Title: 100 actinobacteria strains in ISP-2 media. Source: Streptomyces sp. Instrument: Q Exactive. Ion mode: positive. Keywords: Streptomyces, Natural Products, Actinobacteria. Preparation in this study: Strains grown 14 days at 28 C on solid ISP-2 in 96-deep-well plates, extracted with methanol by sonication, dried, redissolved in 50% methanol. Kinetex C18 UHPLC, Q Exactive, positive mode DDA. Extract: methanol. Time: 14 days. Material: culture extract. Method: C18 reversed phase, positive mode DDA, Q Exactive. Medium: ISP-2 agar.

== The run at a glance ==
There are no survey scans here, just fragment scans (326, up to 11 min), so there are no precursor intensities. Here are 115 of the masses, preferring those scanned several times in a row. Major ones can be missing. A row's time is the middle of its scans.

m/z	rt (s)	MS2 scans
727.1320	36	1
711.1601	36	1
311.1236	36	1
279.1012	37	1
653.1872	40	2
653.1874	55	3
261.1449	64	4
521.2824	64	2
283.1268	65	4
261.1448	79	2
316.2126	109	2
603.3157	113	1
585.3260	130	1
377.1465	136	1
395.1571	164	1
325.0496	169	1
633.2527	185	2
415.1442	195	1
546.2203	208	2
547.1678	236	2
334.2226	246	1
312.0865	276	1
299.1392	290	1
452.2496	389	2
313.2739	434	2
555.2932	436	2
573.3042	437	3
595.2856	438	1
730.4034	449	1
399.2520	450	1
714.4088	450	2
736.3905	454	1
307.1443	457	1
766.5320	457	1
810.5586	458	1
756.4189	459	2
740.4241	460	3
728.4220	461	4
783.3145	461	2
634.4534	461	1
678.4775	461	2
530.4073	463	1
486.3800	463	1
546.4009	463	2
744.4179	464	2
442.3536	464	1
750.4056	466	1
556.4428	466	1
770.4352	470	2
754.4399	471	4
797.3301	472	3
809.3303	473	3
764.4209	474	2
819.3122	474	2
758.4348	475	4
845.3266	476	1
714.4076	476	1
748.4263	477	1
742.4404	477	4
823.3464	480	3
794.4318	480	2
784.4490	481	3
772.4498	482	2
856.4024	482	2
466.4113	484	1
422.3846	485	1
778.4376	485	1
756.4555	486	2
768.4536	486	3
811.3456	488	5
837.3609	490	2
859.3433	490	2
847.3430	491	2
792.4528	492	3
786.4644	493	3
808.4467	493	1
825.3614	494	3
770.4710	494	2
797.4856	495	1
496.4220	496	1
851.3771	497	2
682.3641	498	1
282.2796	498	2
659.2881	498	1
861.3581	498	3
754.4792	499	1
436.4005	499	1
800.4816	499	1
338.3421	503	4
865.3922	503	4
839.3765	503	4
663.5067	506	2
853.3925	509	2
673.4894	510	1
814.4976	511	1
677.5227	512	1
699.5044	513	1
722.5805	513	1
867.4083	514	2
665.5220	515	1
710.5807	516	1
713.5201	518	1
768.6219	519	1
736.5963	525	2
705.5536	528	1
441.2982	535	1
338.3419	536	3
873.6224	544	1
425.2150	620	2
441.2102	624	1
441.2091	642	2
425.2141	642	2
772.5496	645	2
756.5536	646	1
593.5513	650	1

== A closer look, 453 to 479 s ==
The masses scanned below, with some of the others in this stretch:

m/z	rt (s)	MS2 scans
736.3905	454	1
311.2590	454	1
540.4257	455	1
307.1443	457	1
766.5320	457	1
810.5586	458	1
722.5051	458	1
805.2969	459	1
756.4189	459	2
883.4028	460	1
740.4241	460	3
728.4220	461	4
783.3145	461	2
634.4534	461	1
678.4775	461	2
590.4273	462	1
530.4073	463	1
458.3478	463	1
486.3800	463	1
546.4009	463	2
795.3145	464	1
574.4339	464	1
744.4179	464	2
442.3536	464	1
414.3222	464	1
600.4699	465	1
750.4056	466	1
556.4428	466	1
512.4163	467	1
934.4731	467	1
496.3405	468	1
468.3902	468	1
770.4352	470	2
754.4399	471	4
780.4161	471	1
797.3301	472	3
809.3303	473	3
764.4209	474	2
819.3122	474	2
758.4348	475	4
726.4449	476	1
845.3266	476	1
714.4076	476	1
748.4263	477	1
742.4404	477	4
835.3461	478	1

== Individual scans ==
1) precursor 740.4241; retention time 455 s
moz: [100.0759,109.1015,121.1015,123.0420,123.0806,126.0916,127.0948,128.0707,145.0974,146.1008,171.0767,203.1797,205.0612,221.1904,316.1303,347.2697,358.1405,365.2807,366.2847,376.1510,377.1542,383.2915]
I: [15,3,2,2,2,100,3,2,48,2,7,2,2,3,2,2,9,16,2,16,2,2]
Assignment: Ion formula probably C39H58N5O9+. This scan alone may not settle the call. Confidence 0.75.
Peaks:
- 100.0759 C5H10NO+
- 126.0916 C7H12NO+
- 145.0974 C6H13N2O2+
- 171.0767 C7H11N2O3+
- 358.1405 C18H20N3O5+
- 365.2807 C21H37N2O3+
- 376.1510 C18H22N3O6+

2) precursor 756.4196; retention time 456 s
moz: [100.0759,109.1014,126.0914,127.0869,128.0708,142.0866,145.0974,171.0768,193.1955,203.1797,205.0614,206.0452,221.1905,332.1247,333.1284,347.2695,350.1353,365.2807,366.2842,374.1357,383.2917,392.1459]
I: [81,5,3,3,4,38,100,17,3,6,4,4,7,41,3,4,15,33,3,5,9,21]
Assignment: By mass alone: 142.0866 C7H12NO2+, 100.0759 C5H10NO+.

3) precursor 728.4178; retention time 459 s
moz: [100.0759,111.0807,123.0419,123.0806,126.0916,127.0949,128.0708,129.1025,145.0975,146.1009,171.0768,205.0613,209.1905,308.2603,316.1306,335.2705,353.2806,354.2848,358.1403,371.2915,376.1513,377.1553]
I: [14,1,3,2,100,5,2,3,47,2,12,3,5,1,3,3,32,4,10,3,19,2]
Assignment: By mass alone: 126.0916 C7H12NO+, 100.0759 C5H10NO+.

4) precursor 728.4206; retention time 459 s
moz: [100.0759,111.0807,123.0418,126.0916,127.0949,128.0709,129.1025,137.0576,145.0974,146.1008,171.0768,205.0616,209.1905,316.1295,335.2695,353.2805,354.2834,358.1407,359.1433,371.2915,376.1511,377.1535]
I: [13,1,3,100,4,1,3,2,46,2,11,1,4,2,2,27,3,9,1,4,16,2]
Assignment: Ion formula probably C38H58N5O9+. This scan alone may not settle the call. Confidence 0.73.
Peaks:
- 100.0759 C5H10NO+
- 126.0916 C7H12NO+
- 145.0974 C6H13N2O2+
- 171.0768 C7H11N2O3+
- 353.2805 C20H37N2O3+
- 358.1407 C18H20N3O5+
- 376.1511 C18H22N3O6+

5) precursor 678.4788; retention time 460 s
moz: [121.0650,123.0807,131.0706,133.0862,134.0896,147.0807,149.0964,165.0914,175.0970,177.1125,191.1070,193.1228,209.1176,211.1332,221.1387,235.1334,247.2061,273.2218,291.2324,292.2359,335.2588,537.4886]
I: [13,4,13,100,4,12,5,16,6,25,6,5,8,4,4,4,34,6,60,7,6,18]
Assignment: [M+NH4]+ of C35H64O11; a weak lead is CCCCCCCCCc1ccc(OCCOCCOCCOCCOCCOCCOCCOCCOCCOCCO)cc1 or something close to it. Confidence 0.52. Likely class: Phenol ethers.
Candidates for C35H64O11 [M+NH4]+, with the chance of each:
- 0.20 CCCCCCCCCc1ccc(OCCOCCOCCOCCOCCOCCOCCOCCOCCOCCO)cc1
- 0.03 CCCCCC(C)(CC)c1ccc(OCCOCCOCCOCCOCCOCCOCCOCCOCCOCCO)cc1
- 0.77 none of these
Peaks:
- 121.0650 C8H9O+
- 123.0807 C8H11O+
- 131.0706 C6H11O3+
- 133.0862 C6H13O3+
- 147.0807 C10H11O+
- 149.0964 C10H13O+
- 165.0914 C10H13O2+
- 175.0970 C8H15O4+
- 177.1125 C8H17O4+
- 191.1070 C12H15O2+
- 193.1228 C12H17O2+
- 209.1176 C12H17O3+
- 211.1332 C12H19O3+
- 247.2061 C17H27O+
- 273.2218 C19H29O+
- 291.2324 C19H31O2+
- 335.2588 C21H35O3+
- 537.4886 C34H65O4+ loss of CH3NO7

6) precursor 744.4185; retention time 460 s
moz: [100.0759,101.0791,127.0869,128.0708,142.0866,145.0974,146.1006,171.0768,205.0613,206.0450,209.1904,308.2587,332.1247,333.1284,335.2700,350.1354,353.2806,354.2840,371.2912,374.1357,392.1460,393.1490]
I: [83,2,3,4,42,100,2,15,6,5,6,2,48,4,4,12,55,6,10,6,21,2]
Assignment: Ion formula probably C38H58N5O10+. Confidence 0.81. Likely class: Carboxylic acids and derivatives.
Peaks:
- 100.0759 C5H10NO+
- 142.0866 C7H12NO2+
- 145.0974 C6H13N2O2+
- 171.0768 C7H11N2O3+
- 205.0613 C10H9N2O3+
- 209.1904 C14H25O+
- 332.1247 C16H18N3O5+
- 335.2700 C20H35N2O2+
- 350.1354 C16H20N3O6+
- 353.2806 C20H37N2O3+
- 371.2912 C20H39N2O4+
- 374.1357 C18H20N3O6+
- 392.1460 C18H22N3O7+

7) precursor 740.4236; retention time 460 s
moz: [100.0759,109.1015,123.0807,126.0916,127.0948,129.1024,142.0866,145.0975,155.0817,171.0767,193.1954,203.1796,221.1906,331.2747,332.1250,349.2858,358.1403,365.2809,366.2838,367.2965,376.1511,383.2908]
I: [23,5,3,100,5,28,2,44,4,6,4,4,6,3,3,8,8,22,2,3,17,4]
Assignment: Ion formula probably C39H58N5O9+. This scan alone may not settle the call. Confidence 0.75.
Peaks:
- 100.0759 C5H10NO+
- 109.1015 C8H13+
- 126.0916 C7H12NO+
- 129.1024 C6H13N2O+
- 145.0975 C6H13N2O2+
- 155.0817 C7H11N2O2+
- 171.0767 C7H11N2O3+
- 221.1906 C15H25O+
- 349.2858 C21H37N2O2+
- 358.1403 C18H20N3O5+
- 365.2809 C21H37N2O3+
- 376.1511 C18H22N3O6+

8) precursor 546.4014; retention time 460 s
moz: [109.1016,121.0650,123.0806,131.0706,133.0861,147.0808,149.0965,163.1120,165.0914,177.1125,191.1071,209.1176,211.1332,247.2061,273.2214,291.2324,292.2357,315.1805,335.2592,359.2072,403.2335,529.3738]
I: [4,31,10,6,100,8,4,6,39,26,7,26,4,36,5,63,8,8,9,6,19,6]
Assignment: [M+NH4]+ of C29H52O8; a weak lead is CCCCCCCCCc1ccc(OCCOCCOCCOCCOCCOCCOCCO)cc1 or something close to it. Confidence 0.51.
Candidates for C29H52O8 [M+NH4]+, with the chance of each:
- 0.21 CCCCCCCCCc1ccc(OCCOCCOCCOCCOCCOCCOCCO)cc1
- 0.17 CCCCCCC(C)(C)c1ccc(OCCOCCOCCOCCOCCOCCOCCO)cc1
- 0.62 none of these
Peaks:
- 109.1016 C8H13+
- 121.0650 C8H9O+
- 123.0806 C8H11O+
- 131.0706 C6H11O3+
- 147.0808 C10H11O+
- 149.0965 C10H13O+
- 163.1120 C11H15O+
- 165.0914 C10H13O2+
- 191.1071 C12H15O2+
- 209.1176 C12H17O3+
- 211.1332 C12H19O3+
- 247.2061 C17H27O+
- 273.2214 C19H29O+
- 291.2324 C19H31O2+
- 315.1805 C16H27O6+
- 359.2072 C18H31O7+ loss of C11H25NO
- 403.2335 C20H35O8+ loss of C9H21N
- 529.3738 C29H53O8+ loss of NH3

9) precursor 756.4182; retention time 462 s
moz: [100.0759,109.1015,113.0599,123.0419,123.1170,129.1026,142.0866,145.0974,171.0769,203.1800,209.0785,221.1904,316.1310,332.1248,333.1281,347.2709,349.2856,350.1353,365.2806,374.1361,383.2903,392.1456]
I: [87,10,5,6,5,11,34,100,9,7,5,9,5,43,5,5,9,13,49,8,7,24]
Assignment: By mass alone: 145.0974 C6H13N2O2+, 142.0866 C7H12NO2+, 129.1026 C6H13N2O+, 123.1170 C9H15+, 109.1015 C8H13+, 100.0759 C5H10NO+.

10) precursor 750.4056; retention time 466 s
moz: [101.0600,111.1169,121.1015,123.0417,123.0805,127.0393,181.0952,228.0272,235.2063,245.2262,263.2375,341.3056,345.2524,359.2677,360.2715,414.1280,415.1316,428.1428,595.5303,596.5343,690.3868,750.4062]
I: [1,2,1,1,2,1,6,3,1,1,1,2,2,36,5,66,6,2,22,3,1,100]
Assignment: Ion formula probably C38H57N5NaO9+. This ion alone may not settle the call. Confidence 0.71.
Peaks:
- 181.0952 C7H14N2NaO2+
- 750.4062 C38H57N5NaO9+ (precursor)

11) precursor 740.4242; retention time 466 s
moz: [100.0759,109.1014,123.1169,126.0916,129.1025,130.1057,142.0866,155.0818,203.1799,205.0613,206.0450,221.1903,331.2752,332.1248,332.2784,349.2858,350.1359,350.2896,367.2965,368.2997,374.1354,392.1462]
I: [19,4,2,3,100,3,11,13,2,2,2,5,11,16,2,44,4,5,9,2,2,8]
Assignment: Ion formula probably C39H58N5O9+. Confidence 0.79.
Peaks:
- 100.0759 C5H10NO+
- 129.1025 C6H13N2O+
- 142.0866 C7H12NO2+
- 155.0818 C7H11N2O2+
- 221.1903 C15H25O+
- 331.2752 C21H35N2O+
- 332.1248 C16H18N3O5+
- 349.2858 C21H37N2O2+
- 367.2965 C21H39N2O3+
- 392.1462 C18H22N3O7+

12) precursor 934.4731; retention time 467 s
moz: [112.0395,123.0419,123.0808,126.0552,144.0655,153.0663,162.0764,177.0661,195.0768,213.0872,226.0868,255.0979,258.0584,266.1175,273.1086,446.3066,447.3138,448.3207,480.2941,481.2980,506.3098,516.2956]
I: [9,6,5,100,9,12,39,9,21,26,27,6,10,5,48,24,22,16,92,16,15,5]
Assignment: By mass alone: 144.0655 C6H10NO3+, 126.0552 C6H8NO2+, 123.0808 C8H11O+, 112.0395 C5H6NO2+.

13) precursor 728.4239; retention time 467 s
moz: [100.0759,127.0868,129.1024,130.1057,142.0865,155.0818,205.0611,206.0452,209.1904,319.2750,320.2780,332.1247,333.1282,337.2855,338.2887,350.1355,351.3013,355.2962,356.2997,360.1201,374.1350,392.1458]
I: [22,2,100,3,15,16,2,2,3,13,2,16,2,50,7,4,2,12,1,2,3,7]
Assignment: C38H58N5O9+; most likely C38H57N5O9 as [M+H]+. No structure assigned. This scan alone may not settle the call. Confidence 0.71.
Peaks:
- 100.0759 C5H10NO+
- 129.1024 C6H13N2O+
- 142.0865 C7H12NO2+
- 155.0818 C7H11N2O2+
- 319.2750 C20H35N2O+
- 332.1247 C16H18N3O5+
- 337.2855 C20H37N2O2+
- 355.2962 C20H39N2O3+
- 392.1458 C18H22N3O7+

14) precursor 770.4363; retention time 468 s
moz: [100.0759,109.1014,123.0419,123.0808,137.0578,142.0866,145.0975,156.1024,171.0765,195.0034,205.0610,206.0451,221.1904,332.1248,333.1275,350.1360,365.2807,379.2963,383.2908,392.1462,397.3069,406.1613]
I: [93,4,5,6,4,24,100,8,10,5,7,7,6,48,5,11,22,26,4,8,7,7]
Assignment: By mass alone: 171.0765 C7H11N2O3+, 156.1024 C8H14NO2+, 142.0866 C7H12NO2+, 123.0808 C8H11O+, 100.0759 C5H10NO+.

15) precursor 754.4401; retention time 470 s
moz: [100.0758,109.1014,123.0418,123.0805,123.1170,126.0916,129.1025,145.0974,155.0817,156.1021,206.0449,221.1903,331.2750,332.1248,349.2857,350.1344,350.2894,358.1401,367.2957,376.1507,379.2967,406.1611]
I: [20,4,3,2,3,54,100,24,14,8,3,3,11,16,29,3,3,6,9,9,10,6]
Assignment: By mass alone: 156.1021 C8H14NO2+, 155.0817 C7H11N2O2+, 145.0974 C6H13N2O2+, 129.1025 C6H13N2O+, 126.0916 C7H12NO+, 100.0758 C5H10NO+.

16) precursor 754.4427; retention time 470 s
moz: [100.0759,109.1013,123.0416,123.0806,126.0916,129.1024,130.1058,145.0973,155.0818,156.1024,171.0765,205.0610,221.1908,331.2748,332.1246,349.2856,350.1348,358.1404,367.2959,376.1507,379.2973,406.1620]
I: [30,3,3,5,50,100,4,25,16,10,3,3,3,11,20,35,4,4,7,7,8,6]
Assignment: By mass alone: 156.1024 C8H14NO2+, 145.0973 C6H13N2O2+, 129.1024 C6H13N2O+, 126.0916 C7H12NO+, 100.0759 C5H10NO+.

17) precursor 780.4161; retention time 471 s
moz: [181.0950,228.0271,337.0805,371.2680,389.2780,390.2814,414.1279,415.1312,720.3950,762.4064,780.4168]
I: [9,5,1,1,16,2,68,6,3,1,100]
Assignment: [M+Na]+ of C39H59N5O10; a weak lead is Nocardimicin B, CCCCCCCCCCCC(OC(=O)C(CCCCN(O)C(C)=O)NC(=O)c1coc(-c2ccccc2O)n1)C(C)C(=O)NC1CCCCN(O)C1=O or something close to it. Confidence 0.55.
Peaks:
- 181.0950 C7H14N2NaO2+
- 780.4168 C39H59N5NaO10+ (precursor)

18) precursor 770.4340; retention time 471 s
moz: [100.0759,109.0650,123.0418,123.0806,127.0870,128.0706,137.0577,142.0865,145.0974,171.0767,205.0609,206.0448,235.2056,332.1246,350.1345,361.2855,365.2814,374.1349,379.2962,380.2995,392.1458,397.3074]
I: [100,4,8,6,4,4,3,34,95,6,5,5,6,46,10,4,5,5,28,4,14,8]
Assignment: By mass alone: 145.0974 C6H13N2O2+, 142.0865 C7H12NO2+, 123.0806 C8H11O+, 100.0759 C5H10NO+.

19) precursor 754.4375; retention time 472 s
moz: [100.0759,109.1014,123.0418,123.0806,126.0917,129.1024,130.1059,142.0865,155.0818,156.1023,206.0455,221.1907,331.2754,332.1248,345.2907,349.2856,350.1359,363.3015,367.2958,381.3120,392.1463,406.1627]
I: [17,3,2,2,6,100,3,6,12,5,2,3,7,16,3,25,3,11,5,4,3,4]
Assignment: By mass alone: 142.0865 C7H12NO2+, 129.1024 C6H13N2O+, 126.0917 C7H12NO+, 100.0759 C5H10NO+.

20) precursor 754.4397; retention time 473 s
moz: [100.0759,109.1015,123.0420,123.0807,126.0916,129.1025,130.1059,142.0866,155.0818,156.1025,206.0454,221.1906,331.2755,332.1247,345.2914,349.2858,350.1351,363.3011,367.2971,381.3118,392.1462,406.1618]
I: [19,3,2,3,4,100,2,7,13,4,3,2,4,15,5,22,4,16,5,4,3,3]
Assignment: Ion formula probably C40H60N5O9+. This ion alone may not settle the call. Confidence 0.59.
Peaks:
- 100.0759 C5H10NO+
- 129.1025 C6H13N2O+
- 142.0866 C7H12NO2+
- 155.0818 C7H11N2O2+
- 156.1025 C8H14NO2+
- 331.2755 C21H35N2O+
- 332.1247 C16H18N3O5+
- 345.2914 C22H37N2O+
- 349.2858 C21H37N2O2+
- 363.3011 C22H39N2O2+
- 367.2971 C21H39N2O3+

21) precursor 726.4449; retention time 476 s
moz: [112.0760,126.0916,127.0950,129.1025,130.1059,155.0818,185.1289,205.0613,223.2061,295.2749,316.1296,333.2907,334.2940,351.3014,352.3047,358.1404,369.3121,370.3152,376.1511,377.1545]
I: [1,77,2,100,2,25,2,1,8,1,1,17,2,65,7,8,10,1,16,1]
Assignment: The ion is C39H60N5O8+. Confidence 0.93.
Peaks:
- 126.0916 C7H12NO+
- 129.1025 C6H13N2O+
- 155.0818 C7H11N2O2+
- 223.2061 C15H27O+
- 333.2907 C21H37N2O+
- 351.3014 C21H39N2O2+
- 358.1404 C18H20N3O5+
- 369.3121 C21H41N2O3+
- 376.1511 C18H22N3O6+

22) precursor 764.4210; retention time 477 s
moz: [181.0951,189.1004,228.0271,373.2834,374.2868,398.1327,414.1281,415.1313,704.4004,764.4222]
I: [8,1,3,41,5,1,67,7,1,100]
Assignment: C39H59N5NaO9+; most likely C39H59N5O9 as [M+Na]+. No structure assigned. Confidence 0.96. Likely class: Carboxylic acids and derivatives.
Candidates for C39H59N5O9 [M+Na]+, with the chance of each:
- 0.45 Nocardimicin C, CCCCCCCCCCCC(OC(=O)C(CCCCN(O)C(C)=O)NC(=O)c1coc(-c2ccccc2O)n1)C(C)C(=O)NC1CCCCNC1=O
- 0.55 none of these
Peaks:
- 181.0951 C7H14N2NaO2+
- 764.4222 C39H59N5NaO9+ (precursor)

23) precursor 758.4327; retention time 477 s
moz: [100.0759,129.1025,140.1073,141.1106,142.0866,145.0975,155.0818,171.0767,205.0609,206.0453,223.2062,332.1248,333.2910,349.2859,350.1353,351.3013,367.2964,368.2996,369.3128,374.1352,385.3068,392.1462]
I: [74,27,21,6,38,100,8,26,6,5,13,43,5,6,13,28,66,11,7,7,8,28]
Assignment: Comes out with scan 17, and the two masses fit one molecule, C39H59N5O10, as [M+Na]+ there and [M+H]+ here. The ion is then C39H60N5O10+.
Peaks:
- 100.0759 C5H10NO+
- 129.1025 C6H13N2O+
- 140.1073 C8H14NO+
- 142.0866 C7H12NO2+
- 145.0975 C6H13N2O2+
- 155.0818 C7H11N2O2+
- 171.0767 C7H11N2O3+
- 205.0609 C10H9N2O3+
- 223.2062 C15H27O+
- 332.1248 C16H18N3O5+
- 333.2910 C21H37N2O+
- 349.2859 C21H37N2O2+
- 350.1353 C16H20N3O6+
- 351.3013 C21H39N2O2+
- 367.2964 C21H39N2O3+
- 369.3128 C21H41N2O3+
- 374.1352 C18H20N3O6+
- 385.3068 C21H41N2O4+
- 392.1462 C18H22N3O7+

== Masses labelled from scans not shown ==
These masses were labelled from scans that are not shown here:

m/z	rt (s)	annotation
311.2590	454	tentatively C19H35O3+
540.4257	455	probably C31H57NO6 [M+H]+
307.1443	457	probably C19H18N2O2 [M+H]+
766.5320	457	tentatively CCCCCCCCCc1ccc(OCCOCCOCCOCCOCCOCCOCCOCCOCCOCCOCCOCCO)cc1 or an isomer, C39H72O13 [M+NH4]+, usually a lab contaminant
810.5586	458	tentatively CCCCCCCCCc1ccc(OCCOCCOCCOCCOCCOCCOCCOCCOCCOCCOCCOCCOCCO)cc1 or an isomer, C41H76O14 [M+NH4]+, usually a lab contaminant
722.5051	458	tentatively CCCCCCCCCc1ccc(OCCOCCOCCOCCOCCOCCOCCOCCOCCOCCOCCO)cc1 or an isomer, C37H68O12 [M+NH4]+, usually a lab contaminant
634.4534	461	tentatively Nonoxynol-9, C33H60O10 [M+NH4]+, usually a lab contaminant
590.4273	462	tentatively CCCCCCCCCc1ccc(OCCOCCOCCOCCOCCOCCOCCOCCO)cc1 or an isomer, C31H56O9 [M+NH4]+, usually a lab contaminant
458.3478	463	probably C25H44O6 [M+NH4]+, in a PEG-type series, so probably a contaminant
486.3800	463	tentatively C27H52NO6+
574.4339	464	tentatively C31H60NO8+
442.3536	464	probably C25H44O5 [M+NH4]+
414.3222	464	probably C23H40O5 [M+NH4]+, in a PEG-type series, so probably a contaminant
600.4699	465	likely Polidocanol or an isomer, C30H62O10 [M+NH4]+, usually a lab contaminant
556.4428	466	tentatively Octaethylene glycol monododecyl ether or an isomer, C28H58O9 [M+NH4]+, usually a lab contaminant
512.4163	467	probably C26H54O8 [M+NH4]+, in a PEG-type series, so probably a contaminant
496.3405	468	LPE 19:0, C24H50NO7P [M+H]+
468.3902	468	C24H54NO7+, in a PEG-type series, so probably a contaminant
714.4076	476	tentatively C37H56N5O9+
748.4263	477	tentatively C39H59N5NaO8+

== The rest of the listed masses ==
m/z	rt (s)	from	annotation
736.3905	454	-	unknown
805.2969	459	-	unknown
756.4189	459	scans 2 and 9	unknown
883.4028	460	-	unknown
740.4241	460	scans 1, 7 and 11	tentatively C39H58N5O9+
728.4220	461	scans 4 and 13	probably C38H57N5O9 [M+H]+
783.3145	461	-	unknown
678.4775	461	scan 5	tentatively CCCCCCCCCc1ccc(OCCOCCOCCOCCOCCOCCOCCOCCOCCOCCO)cc1 or an isomer, C35H64O11 [M+NH4]+, usually a lab contaminant
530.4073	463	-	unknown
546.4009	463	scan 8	tentatively CCCCCCCCCc1ccc(OCCOCCOCCOCCOCCOCCOCCO)cc1 or an isomer, C29H52O8 [M+NH4]+, usually a lab contaminant
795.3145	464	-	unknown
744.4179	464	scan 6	tentatively C38H58N5O10+
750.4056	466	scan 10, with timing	probably [M+Na]+ of the molecule that gives 728.4220 (C38H57N5O9)
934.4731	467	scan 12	unknown
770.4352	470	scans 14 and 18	unknown
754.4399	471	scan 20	tentatively C40H60N5O9+
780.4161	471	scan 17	tentatively Nocardimicin B or an isomer, C39H59N5O10 [M+Na]+
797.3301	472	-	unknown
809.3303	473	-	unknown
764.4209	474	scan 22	probably C39H59N5O9 [M+Na]+
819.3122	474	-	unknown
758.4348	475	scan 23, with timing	probably [M+H]+ of the molecule that gives 780.4161 (tentatively Nocardimicin B or an isomer)
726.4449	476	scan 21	C39H60N5O8+
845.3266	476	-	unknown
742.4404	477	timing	probably [M+H]+ of the molecule that gives 764.4209 (C39H59N5O9)
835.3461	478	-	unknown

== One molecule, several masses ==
- At 461 s, 2 masses probably come from one molecule, C38H57N5O9: 728.4220 [M+H]+ and 750.4056 [M+Na]+.
- At 471 s, 2 masses probably come from one molecule, tentatively Nocardimicin B or an isomer (C39H59N5O10): 780.4161 [M+Na]+ and 758.4348 [M+H]+.
- At 474 s, 2 masses probably come from one molecule, C39H59N5O9: 764.4209 [M+Na]+ and 742.4404 [M+H]+.